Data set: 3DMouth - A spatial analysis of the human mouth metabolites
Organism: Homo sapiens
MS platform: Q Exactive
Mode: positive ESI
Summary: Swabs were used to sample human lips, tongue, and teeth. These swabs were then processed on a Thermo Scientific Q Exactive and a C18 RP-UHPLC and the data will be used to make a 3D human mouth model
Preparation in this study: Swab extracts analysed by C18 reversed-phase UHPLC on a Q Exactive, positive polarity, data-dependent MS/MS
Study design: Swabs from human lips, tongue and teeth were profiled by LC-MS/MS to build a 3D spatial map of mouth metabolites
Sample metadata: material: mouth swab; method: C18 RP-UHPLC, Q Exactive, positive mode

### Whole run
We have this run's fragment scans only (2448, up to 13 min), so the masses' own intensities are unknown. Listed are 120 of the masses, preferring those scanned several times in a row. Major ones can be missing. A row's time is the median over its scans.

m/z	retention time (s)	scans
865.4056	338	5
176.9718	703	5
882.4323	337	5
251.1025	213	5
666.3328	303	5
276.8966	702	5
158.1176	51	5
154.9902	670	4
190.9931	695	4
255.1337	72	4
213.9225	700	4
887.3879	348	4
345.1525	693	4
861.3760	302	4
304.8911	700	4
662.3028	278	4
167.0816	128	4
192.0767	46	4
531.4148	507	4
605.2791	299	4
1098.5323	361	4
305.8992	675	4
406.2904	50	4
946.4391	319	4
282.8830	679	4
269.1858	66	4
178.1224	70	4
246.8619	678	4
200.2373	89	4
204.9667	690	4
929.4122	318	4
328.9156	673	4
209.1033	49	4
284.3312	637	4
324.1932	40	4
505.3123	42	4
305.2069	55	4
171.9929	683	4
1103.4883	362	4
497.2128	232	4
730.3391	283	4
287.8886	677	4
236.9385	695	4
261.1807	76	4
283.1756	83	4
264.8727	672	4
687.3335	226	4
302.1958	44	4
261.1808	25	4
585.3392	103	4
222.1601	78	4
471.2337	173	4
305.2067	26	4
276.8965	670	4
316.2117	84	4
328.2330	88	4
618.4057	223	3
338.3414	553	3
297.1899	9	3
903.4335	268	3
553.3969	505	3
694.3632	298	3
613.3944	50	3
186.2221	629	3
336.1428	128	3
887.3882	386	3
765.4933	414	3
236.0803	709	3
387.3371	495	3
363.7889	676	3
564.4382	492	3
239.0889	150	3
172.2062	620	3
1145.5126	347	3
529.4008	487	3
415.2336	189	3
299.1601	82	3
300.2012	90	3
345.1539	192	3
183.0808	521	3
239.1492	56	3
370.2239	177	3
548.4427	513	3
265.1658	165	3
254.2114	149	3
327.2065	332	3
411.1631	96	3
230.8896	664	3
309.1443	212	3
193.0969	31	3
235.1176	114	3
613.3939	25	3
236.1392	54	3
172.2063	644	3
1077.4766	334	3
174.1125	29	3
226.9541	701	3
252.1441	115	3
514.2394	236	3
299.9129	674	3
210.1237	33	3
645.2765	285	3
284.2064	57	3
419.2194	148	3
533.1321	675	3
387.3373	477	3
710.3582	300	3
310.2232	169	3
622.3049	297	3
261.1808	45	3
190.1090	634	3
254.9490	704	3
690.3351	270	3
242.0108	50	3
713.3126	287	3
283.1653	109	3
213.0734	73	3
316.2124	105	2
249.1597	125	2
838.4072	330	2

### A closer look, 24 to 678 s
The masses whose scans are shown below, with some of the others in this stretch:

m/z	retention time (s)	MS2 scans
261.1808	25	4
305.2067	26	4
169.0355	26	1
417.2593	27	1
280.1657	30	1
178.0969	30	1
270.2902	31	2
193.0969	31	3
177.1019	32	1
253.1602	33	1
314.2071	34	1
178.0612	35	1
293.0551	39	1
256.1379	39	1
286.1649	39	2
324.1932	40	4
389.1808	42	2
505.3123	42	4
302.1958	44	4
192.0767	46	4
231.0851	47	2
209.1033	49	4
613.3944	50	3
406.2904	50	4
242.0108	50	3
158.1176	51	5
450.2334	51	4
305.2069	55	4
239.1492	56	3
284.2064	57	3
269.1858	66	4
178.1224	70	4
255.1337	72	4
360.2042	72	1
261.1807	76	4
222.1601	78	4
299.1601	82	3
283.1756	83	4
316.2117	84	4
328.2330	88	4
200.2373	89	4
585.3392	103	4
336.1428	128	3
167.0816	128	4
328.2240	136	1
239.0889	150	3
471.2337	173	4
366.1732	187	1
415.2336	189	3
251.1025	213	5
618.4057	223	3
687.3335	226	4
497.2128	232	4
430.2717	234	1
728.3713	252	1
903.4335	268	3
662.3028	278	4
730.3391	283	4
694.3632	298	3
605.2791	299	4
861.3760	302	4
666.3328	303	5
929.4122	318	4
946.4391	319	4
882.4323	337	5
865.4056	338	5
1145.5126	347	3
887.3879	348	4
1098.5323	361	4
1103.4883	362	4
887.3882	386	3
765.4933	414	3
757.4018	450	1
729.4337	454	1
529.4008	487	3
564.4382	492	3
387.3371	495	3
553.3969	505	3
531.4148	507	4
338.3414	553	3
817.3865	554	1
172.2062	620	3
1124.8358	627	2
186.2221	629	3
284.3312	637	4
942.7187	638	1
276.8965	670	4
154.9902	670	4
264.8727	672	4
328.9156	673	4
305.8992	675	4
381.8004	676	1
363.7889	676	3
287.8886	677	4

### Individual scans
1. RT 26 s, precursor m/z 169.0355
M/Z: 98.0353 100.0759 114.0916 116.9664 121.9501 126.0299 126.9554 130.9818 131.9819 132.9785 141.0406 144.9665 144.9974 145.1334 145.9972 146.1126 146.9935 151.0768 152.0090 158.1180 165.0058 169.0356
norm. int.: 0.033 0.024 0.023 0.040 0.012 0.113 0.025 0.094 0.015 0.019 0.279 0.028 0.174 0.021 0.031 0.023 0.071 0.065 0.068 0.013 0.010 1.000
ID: Tentatively Uric acid, O=c1[nH]c(=O)c2[nH]c(O)nc2[nH]1 or a related isomer (C5H4N4O3, [M+H]+).
Ranked candidates for C5H4N4O3 [M+H]+:
  0.47 Uric acid, O=c1[nH]c(=O)c2[nH]c(O)nc2[nH]1
  0.03 2,4-dihydro-1H-pyrazolo[4,3-d]pyrimidine-3,5,7-trione, O=c1[nH]c(=O)c2[nH][nH]c(=O)c2[nH]1
  0.50 not listed
Annotated peaks:
  98.0353 = C3H4N3O+ (loss of C2HNO2)
  126.0299 = C4H4N3O2+ (loss of HNCO)
  141.0406 = C4H5N4O2+ (loss of CO)
  169.0356 = C5H5N4O3+ (precursor)

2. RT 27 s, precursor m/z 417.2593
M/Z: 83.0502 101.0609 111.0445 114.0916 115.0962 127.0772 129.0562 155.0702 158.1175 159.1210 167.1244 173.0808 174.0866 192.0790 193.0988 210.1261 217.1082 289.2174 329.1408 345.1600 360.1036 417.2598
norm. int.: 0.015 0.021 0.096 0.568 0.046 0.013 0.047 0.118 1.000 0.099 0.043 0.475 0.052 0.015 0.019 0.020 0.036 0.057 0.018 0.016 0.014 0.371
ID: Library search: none. Tentative formulas, best first: C20H37N2O7+, score 0.20.

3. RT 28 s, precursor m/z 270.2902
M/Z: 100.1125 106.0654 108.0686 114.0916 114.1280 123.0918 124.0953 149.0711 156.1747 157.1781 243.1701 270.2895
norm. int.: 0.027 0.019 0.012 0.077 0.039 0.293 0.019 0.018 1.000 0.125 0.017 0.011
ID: Tentative composition C16H36N3+.
Annotated peaks:
  156.1747 = C10H22N+
  270.2895 = C16H36N3+ (precursor)

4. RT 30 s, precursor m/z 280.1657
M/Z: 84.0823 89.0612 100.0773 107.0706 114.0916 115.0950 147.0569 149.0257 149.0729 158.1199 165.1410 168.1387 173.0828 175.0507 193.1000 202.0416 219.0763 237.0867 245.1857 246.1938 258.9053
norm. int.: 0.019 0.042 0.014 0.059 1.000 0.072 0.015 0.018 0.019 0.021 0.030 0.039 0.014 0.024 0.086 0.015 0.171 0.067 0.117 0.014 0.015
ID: Ion C14H22N3O3+, likely [M+H]+ of C14H21N3O3; structure open.
Annotated peaks:
  107.0706 = C4H11O3+
  114.0916 = C6H12NO+

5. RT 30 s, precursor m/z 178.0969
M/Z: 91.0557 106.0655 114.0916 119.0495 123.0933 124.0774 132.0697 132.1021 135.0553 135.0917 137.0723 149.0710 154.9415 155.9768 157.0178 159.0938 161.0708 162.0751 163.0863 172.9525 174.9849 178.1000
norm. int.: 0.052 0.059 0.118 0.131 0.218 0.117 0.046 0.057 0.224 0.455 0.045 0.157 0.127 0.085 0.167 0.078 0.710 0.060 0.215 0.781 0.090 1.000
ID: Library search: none. Formula: undetermined. Mass differences fit NH3 to 161.0708, HNCO to 135.0917. Fragments with one fitting formula: 124.0774 C7H10NO+, 123.0933 C7H11N2+, 106.0655 C7H8N+.

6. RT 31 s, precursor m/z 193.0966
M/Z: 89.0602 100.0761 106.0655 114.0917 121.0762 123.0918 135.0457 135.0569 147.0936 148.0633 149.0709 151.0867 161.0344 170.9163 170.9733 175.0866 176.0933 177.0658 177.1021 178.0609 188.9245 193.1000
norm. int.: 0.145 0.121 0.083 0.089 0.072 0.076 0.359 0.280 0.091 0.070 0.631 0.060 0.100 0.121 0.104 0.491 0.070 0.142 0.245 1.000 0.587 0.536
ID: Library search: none. Formula: undetermined. Mass differences fit H2O to 175.0866. Fragments with one fitting formula: 123.0918 C7H11N2+, 121.0762 C7H9N2+, 106.0655 C7H8N+, 89.0602 C4H9O2+.

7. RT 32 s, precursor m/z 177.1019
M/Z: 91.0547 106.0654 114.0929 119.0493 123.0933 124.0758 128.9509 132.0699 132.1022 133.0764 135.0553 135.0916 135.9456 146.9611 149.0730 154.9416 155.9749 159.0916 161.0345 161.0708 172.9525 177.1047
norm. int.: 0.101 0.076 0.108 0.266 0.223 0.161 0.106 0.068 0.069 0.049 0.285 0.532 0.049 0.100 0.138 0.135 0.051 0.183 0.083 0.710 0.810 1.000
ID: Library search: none. Formula: undetermined. Mass differences fit H2O to 159.0916, C2H2O to 135.0916, C3H6 to 135.0553. Fragments with one fitting formula: 123.0933 C7H11N2+, 114.0929 C6H12NO+, 106.0654 C7H8N+, 91.0547 C7H7+.

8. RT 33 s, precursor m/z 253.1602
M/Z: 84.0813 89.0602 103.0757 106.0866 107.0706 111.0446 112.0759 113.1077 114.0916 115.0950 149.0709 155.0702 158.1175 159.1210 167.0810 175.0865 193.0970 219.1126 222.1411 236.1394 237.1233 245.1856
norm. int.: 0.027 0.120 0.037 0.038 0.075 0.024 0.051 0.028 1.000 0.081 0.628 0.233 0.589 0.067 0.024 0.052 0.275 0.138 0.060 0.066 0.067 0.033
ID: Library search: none. Formula: undetermined. Fragments with one fitting formula: 107.0706 C4H11O3+, 89.0602 C4H9O2+.

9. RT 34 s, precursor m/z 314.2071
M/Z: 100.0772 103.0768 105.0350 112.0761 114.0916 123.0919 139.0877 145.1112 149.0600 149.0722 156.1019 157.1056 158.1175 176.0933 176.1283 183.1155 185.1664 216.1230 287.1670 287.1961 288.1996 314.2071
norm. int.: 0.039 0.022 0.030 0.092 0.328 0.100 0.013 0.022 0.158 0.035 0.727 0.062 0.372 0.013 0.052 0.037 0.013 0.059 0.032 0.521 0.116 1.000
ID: Tentative composition C15H28N3O4+. The call may need more than this one scan.
Ranked candidates for C15H27N3O4 [M+H]+:
  0.18 Val-Val-Pro, CC(C)C(N)C(=O)NC(C(=O)N1CCCC1C(=O)O)C(C)C
  0.82 not listed
Annotated peaks:
  100.0772 = C5H10NO+
  105.0350 = C7H5O+
  112.0761 = C6H10NO+
  114.0916 = C6H12NO+
  123.0919 = C7H11N2+
  149.0600 = C9H9O2+
  149.0722 = C8H9N2O+
  156.1019 = C8H14NO2+
  158.1175 = C8H16NO2+
  176.1283 = C8H18NO3+
  216.1230 = C10H18NO4+ (loss of C5H10N2)
  287.1961 = C14H27N2O4+ (loss of HCN)
  314.2071 = C15H28N3O4+ (precursor)

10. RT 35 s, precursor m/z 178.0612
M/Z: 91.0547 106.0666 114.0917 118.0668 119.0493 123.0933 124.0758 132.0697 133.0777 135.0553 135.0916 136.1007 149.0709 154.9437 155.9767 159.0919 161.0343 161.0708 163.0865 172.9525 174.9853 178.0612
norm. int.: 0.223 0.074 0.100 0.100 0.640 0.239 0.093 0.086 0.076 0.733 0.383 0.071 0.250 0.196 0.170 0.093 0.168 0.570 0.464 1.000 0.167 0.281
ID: Ion formula C8H8N3O2+; adduct and structure open.

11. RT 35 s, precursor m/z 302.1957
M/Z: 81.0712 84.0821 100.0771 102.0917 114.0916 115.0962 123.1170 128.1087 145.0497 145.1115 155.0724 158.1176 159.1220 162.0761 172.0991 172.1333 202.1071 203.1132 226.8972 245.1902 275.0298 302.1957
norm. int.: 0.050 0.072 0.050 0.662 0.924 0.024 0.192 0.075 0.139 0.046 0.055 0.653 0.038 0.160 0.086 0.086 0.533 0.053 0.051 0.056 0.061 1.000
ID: Ion C15H28NO5+, likely [M+H]+ of C15H27NO5; structure open. A better scan would help confirm this.
Ranked candidates for C15H27NO5 [M+H]+:
  0.42 CC1(C)CC(O)CC(C)(C)N1CCOC(=O)CCC(=O)O
  0.58 not listed
Annotated peaks:
  81.0712 = C6H9+
  84.0821 = C5H10N+
  100.0771 = C5H10NO+
  102.0917 = C5H12NO+
  114.0916 = C6H12NO+
  123.1170 = C9H15+
  128.1087 = C7H14NO+
  145.0497 = C6H9O4+
  158.1176 = C8H16NO2+
  162.0761 = C6H12NO4+
  172.1333 = C9H18NO2+
  202.1071 = C9H16NO4+
  302.1957 = C15H28NO5+ (precursor)

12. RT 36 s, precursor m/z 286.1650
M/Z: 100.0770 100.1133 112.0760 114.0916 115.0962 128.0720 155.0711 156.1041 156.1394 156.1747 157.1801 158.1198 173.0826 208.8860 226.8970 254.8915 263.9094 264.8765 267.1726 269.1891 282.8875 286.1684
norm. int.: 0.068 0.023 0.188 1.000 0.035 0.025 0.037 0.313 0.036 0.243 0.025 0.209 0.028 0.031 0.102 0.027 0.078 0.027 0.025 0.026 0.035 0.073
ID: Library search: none. Formula: undetermined. Fragments with one fitting formula: 156.1747 C10H22N+, 100.0770 C5H10NO+.

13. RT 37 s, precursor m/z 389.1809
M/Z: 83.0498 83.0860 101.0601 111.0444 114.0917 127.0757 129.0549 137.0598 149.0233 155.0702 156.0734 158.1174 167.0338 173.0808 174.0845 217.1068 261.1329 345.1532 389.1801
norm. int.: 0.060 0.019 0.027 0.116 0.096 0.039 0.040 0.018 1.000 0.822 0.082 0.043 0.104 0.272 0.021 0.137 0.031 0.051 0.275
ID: [M+H]+ of C18H28O9; best candidate, uncertain: 1,4,7,14,17-pentaoxacyclotricosane-8,13,18,23-tetrone, O=C1CCCCC(=O)OCCOC(=O)CCCCC(=O)OCCOCCO1.
Ranked candidates for C18H28O9 [M+H]+:
  0.64 1,4,7,14,17-pentaoxacyclotricosane-8,13,18,23-tetrone, O=C1CCCCC(=O)OCCOC(=O)CCCCC(=O)OCCOCCO1
  0.36 not listed
Annotated peaks:
  83.0498 = C5H7O+
  111.0444 = C6H7O2+
  129.0549 = C6H9O3+
  149.0233 = C8H5O3+
  167.0338 = C8H7O4+
  217.1068 = C10H17O5+
  345.1532 = C16H25O8+ (loss of C2H4O)
  389.1801 = C18H29O9+ (precursor)

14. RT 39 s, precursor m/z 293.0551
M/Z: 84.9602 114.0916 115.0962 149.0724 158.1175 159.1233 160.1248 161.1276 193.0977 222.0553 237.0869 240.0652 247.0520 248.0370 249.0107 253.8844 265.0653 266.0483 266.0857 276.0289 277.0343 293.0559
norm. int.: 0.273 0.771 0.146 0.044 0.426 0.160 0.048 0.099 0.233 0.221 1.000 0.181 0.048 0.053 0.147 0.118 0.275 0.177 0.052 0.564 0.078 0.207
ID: Likely iron adduct ion: FeC10H18N2O3Na+. A better scan would help confirm this.

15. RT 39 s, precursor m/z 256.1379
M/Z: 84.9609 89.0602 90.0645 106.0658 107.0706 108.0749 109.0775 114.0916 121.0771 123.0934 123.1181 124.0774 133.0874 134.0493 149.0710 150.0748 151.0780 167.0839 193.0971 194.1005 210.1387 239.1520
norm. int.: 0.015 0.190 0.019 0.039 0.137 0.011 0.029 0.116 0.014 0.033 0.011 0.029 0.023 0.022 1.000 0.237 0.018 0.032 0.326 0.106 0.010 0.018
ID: Ion C12H19N2O4+, likely [M+H]+ of C12H18N2O4; structure open. What was isolated is the M+1 isotope of that ion.

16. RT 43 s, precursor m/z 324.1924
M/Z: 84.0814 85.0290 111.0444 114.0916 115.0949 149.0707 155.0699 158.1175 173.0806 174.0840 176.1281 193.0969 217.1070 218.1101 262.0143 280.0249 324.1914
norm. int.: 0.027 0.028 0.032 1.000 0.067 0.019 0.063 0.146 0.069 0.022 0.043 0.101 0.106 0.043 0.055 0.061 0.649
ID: Ion C16H26N3O4+, likely [M+H]+ of C16H25N3O4; structure open.
Annotated peaks:
  114.0916 = C6H12NO+
  158.1175 = C8H16NO2+
  176.1281 = C8H18NO3+
  193.0969 = C10H13N2O2+
  324.1914 = C16H26N3O4+ (precursor)

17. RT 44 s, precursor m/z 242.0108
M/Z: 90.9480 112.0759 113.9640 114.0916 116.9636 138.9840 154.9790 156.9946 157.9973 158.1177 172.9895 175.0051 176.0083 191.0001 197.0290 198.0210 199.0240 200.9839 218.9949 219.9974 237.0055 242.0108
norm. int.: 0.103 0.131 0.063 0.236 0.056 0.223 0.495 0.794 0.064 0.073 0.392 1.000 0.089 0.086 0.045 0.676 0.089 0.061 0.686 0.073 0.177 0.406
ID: Likely iron adduct ion: FeC8H12NO4+.

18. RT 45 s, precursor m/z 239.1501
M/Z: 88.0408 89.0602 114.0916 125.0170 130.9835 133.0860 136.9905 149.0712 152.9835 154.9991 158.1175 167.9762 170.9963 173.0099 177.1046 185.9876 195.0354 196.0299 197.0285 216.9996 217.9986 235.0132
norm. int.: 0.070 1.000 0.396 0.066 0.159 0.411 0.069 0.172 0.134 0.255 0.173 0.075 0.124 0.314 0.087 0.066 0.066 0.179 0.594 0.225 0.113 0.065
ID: Ion C10H23O6+, likely [M+H]+ of C10H22O6; structure open. Much of the strong signal is not assigned to this ion.

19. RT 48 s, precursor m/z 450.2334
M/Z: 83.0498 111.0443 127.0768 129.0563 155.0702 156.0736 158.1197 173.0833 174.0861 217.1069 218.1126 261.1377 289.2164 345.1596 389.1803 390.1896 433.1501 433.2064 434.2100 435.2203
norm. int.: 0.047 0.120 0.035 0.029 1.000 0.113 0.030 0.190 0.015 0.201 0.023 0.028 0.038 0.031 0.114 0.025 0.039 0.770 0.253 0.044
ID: [M+NH4]+ of C20H32O10, probably 1,4,7,14,17,20-hexaoxacyclohexacosane-8,13,21,26-tetrone, O=C1CCCCC(=O)OCCOCCOC(=O)CCCCC(=O)OCCOCCO1. Likely class: Carboxylic acids and derivatives.
Ranked candidates for C20H32O10 [M+NH4]+:
  0.74 1,4,7,14,17,20-hexaoxacyclohexacosane-8,13,21,26-tetrone, O=C1CCCCC(=O)OCCOCCOC(=O)CCCCC(=O)OCCOCCO1
  0.26 not listed
Annotated peaks:
  83.0498 = C5H7O+
  111.0443 = C6H7O2+
  217.1069 = C10H17O5+
  389.1803 = C18H29O9+ (loss of C2H7NO)
  433.2064 = C20H33O10+ (loss of NH3)

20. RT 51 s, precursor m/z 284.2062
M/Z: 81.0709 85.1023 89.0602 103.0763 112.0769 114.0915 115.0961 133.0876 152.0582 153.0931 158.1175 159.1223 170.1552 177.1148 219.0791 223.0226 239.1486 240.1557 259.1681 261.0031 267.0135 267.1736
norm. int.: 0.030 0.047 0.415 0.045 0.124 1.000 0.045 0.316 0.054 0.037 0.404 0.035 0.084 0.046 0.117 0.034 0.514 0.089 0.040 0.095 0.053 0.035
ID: Tentative composition C12H30NO6+. Likely class: Organooxygen compounds. A better scan would help confirm this.
Annotated peaks:
  85.1023 = C6H13+
  89.0602 = C4H9O2+
  103.0763 = C5H11O2+
  133.0876 = C6H13O3+
  170.1552 = C10H20NO+
  239.1486 = C10H23O6+ (loss of C2H7N)

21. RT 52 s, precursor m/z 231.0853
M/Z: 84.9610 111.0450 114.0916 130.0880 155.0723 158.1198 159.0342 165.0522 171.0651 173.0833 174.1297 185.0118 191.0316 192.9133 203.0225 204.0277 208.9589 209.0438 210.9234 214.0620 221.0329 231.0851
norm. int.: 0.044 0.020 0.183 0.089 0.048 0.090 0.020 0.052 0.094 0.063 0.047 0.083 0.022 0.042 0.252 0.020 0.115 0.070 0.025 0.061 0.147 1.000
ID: Tentative composition C9H12N4NaO2+. A better scan would help confirm this.

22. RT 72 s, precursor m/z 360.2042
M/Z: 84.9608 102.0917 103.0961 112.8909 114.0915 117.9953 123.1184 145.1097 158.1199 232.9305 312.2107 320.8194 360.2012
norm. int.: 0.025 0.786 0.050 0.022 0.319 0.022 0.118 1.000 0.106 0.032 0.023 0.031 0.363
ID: Tentative composition C17H30NO7+. A better scan would help confirm this.
Annotated peaks:
  102.0917 = C5H12NO+
  114.0915 = C6H12NO+
  123.1184 = C9H15+
  360.2012 = C17H30NO7+ (precursor)

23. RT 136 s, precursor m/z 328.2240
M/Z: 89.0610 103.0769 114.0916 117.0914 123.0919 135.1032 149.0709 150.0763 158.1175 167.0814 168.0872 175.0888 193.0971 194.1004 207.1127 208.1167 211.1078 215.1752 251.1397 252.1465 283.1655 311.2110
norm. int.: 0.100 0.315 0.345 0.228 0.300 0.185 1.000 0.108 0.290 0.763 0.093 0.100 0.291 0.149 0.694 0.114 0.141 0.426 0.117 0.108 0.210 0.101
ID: Tentative composition C16H30N3O4+. The call may need more than this one scan.
Annotated peaks:
  103.0769 = C5H11O2+
  114.0916 = C6H12NO+
  117.0914 = C6H13O2+
  123.0919 = C7H11N2+
  135.1032 = C6H15O3+
  149.0709 = C8H9N2O+
  158.1175 = C8H16NO2+
  167.0814 = C8H11N2O2+
  211.1078 = C10H15N2O3+
  215.1752 = C11H23N2O2+
  251.1397 = C13H19N2O3+
  283.1655 = C14H23N2O4+ (loss of C2H7N)

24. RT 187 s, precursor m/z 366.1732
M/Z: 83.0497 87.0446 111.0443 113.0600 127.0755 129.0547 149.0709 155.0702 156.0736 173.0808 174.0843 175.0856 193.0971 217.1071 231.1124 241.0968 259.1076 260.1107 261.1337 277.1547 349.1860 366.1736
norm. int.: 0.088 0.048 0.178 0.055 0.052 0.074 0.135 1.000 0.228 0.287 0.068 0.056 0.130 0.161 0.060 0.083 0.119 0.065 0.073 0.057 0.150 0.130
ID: Tentative composition C18H25N2O6+. What was isolated is the M+1 isotope of that ion.

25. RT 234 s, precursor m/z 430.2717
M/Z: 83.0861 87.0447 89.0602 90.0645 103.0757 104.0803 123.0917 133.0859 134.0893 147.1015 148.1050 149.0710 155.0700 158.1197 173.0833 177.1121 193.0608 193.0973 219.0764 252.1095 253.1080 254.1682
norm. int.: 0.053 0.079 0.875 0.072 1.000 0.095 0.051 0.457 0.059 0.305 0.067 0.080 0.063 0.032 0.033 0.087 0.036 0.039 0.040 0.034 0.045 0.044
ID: [M+H]+ of C19H40O10; best candidate, uncertain: nonaethylene glycol monomethyl ether, COCCOCCOCCOCCOCCOCCOCCOCCOCCO. Likely class: Organooxygen compounds. What was isolated is the M+1 isotope of that ion.

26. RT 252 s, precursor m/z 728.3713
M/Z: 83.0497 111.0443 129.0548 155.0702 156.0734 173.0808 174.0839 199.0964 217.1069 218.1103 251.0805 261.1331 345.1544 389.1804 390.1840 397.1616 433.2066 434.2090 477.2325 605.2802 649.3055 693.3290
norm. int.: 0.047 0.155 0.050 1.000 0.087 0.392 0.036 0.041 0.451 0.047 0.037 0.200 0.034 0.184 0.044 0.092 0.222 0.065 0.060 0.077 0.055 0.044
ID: Tentative composition C32H58NO17+.
Ranked candidates for C32H54O17 [M+NH4]+:
  0.19 O=C(CCCCC(=O)OCCOCCOC(=O)CCCCC(=O)OCCOCCOC(=O)CCCCC(=O)OCCOCCO)OCCO (in silico)
  0.81 not listed
Annotated peaks:
  83.0497 = C5H7O+
  111.0443 = C6H7O2+
  129.0548 = C6H9O3+
  199.0964 = C10H15O4+
  217.1069 = C10H17O5+
  261.1331 = C12H21O6+
  389.1804 = C18H29O9+
  397.1616 = C30H21O+
  433.2066 = C20H33O10+
  477.2325 = C22H37O11+
  649.3055 = C30H49O15+

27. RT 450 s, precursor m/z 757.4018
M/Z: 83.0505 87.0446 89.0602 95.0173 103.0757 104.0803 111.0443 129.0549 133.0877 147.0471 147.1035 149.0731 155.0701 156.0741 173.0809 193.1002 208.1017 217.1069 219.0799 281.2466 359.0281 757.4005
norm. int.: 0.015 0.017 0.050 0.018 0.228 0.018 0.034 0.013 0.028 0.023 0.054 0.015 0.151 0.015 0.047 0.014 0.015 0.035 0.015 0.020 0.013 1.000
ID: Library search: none. Formula: undetermined. Fragments with one fitting formula: 89.0602 C4H9O2+, 87.0446 C4H7O2+, 83.0505 C5H7O+.

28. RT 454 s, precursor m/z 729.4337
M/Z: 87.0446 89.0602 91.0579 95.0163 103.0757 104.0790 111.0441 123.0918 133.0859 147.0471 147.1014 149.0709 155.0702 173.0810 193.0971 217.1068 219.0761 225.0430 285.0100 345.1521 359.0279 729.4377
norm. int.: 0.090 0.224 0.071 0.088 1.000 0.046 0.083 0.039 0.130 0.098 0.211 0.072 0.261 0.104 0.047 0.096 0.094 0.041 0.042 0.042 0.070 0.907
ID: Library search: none. Formula: undetermined. Fragments with one fitting formula: 89.0602 C4H9O2+, 87.0446 C4H7O2+.

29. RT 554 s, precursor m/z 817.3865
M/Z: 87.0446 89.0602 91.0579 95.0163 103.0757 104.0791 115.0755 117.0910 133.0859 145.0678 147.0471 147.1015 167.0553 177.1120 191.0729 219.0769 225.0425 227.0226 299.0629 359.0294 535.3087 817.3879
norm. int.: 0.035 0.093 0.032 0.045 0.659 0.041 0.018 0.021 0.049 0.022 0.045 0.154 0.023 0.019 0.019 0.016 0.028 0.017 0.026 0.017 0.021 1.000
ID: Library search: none. Formula: undetermined. Fragments with one fitting formula: 89.0602 C4H9O2+, 87.0446 C4H7O2+.

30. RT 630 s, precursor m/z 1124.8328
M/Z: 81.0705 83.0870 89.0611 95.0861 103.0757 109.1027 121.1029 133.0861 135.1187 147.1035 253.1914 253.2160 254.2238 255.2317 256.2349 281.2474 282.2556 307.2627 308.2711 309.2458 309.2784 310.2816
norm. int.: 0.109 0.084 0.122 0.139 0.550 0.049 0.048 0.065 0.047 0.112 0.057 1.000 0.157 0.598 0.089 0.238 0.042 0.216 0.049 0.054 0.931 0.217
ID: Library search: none. Formula: undetermined. Fragments with one fitting formula: 95.0861 C7H11+, 89.0611 C4H9O2+, 83.0870 C6H11+, 81.0705 C6H9+.

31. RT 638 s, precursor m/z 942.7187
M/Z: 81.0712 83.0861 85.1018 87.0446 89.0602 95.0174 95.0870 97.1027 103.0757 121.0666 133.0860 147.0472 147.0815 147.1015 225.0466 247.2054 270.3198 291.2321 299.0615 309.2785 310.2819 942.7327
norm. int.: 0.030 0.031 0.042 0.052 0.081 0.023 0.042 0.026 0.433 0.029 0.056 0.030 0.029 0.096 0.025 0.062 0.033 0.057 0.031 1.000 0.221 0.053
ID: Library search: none. Formula: undetermined. Fragments with one fitting formula: 89.0602 C4H9O2+, 87.0446 C4H7O2+.

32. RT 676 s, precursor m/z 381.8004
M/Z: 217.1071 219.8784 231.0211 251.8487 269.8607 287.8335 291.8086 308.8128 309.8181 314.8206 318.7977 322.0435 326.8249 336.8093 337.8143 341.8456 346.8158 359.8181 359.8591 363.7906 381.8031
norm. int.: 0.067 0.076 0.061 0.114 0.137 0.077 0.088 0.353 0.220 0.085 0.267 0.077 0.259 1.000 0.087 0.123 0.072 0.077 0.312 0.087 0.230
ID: Likely inorganic or metal-containing ion.

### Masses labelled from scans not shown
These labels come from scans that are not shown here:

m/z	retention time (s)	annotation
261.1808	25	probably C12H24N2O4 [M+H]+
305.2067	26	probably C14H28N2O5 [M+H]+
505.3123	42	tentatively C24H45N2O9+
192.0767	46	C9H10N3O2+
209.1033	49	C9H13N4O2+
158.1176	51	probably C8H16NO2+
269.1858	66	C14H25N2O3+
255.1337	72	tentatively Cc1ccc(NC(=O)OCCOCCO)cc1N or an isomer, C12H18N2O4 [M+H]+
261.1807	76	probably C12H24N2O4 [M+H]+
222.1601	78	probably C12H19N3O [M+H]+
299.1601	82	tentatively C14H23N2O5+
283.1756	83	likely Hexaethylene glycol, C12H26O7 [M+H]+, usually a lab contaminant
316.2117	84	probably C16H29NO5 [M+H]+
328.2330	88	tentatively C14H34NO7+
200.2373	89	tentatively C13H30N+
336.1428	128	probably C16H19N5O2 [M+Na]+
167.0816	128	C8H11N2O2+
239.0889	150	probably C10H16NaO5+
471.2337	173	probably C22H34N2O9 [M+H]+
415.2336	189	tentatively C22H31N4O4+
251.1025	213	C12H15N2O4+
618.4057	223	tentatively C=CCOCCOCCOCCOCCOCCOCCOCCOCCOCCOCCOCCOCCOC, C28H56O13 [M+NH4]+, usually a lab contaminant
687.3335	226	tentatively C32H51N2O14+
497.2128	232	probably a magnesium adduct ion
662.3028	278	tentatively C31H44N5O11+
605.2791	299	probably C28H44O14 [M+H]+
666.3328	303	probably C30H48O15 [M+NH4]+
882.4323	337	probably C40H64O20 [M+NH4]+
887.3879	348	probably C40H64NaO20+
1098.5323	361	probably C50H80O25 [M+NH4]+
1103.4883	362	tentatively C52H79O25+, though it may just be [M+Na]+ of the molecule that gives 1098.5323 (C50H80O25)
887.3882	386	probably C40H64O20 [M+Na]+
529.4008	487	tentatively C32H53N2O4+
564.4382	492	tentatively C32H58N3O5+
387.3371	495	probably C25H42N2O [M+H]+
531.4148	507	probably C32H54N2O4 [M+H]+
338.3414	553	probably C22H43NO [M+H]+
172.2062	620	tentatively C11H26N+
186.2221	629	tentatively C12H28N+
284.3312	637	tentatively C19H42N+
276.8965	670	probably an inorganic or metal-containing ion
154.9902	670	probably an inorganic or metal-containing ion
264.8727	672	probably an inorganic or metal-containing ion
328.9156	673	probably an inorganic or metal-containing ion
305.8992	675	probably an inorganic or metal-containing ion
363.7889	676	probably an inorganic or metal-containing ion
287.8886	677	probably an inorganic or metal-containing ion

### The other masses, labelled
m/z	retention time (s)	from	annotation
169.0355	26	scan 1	tentatively Uric acid or an isomer, C5H4N4O3 [M+H]+
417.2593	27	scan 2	unassigned
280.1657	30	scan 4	probably C14H21N3O3 [M+H]+
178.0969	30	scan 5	unassigned
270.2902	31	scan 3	tentatively C16H36N3+
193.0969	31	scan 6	unassigned
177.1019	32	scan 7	unassigned
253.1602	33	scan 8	unassigned
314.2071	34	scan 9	tentatively C15H28N3O4+
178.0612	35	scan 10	probably C8H8N3O2+
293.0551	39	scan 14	probably an iron adduct ion
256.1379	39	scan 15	perhaps an isotope peak of C12H19N2O4+
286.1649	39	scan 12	unassigned
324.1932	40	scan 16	probably C16H25N3O4 [M+H]+
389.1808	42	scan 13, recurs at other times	tentatively 1,4,7,14,17-pentaoxacyclotricosane-8,13,18,23-tetrone, C18H28O9 [M+H]+, usually a lab contaminant (perhaps background, or a peak's tail)
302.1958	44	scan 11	probably C15H27NO5 [M+H]+
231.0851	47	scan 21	tentatively C9H12N4NaO2+
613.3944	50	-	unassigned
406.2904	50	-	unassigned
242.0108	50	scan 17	probably an iron adduct ion
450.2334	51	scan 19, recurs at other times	likely 1,4,7,14,17,20-hexaoxacyclohexacosane-8,13,21,26-tetrone, C20H32O10 [M+NH4]+, usually a lab contaminant (perhaps background, or a peak's tail)
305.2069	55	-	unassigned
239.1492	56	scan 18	probably C10H22O6 [M+H]+ (the spectrum may be mixed)
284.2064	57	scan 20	tentatively C12H30NO6+
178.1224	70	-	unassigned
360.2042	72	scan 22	tentatively C17H30NO7+
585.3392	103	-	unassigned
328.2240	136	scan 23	tentatively C16H30N3O4+
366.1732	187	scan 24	perhaps an isotope peak of C18H25N2O6+
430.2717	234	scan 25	perhaps an isotope peak of C19H41O10+
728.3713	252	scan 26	tentatively C32H58NO17+
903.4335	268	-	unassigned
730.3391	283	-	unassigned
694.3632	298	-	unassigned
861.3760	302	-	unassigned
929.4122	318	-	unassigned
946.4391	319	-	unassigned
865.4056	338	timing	probably [M+H]+ of the molecule that gives 882.4323 (C40H64O20)
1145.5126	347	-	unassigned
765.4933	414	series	likely an ethoxylated polymer, one of a series with steps of C2H4O
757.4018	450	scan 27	unassigned
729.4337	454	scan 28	unassigned
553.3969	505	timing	probably [M+Na]+ of the molecule that gives 531.4148 (C32H54N2O4)
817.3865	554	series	likely an ethoxylated polymer, one of a series with steps of C2H4O
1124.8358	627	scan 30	unassigned
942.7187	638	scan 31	unassigned
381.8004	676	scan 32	probably an inorganic or metal-containing ion

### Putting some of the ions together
- At 337 s, 2 masses probably come from one molecule, C40H64O20: 882.4323 [M+NH4]+ and 865.4056 [M+H]+.
- At 507 s, 2 masses probably come from one molecule, C32H54N2O4: 531.4148 [M+H]+ and 553.3969 [M+Na]+.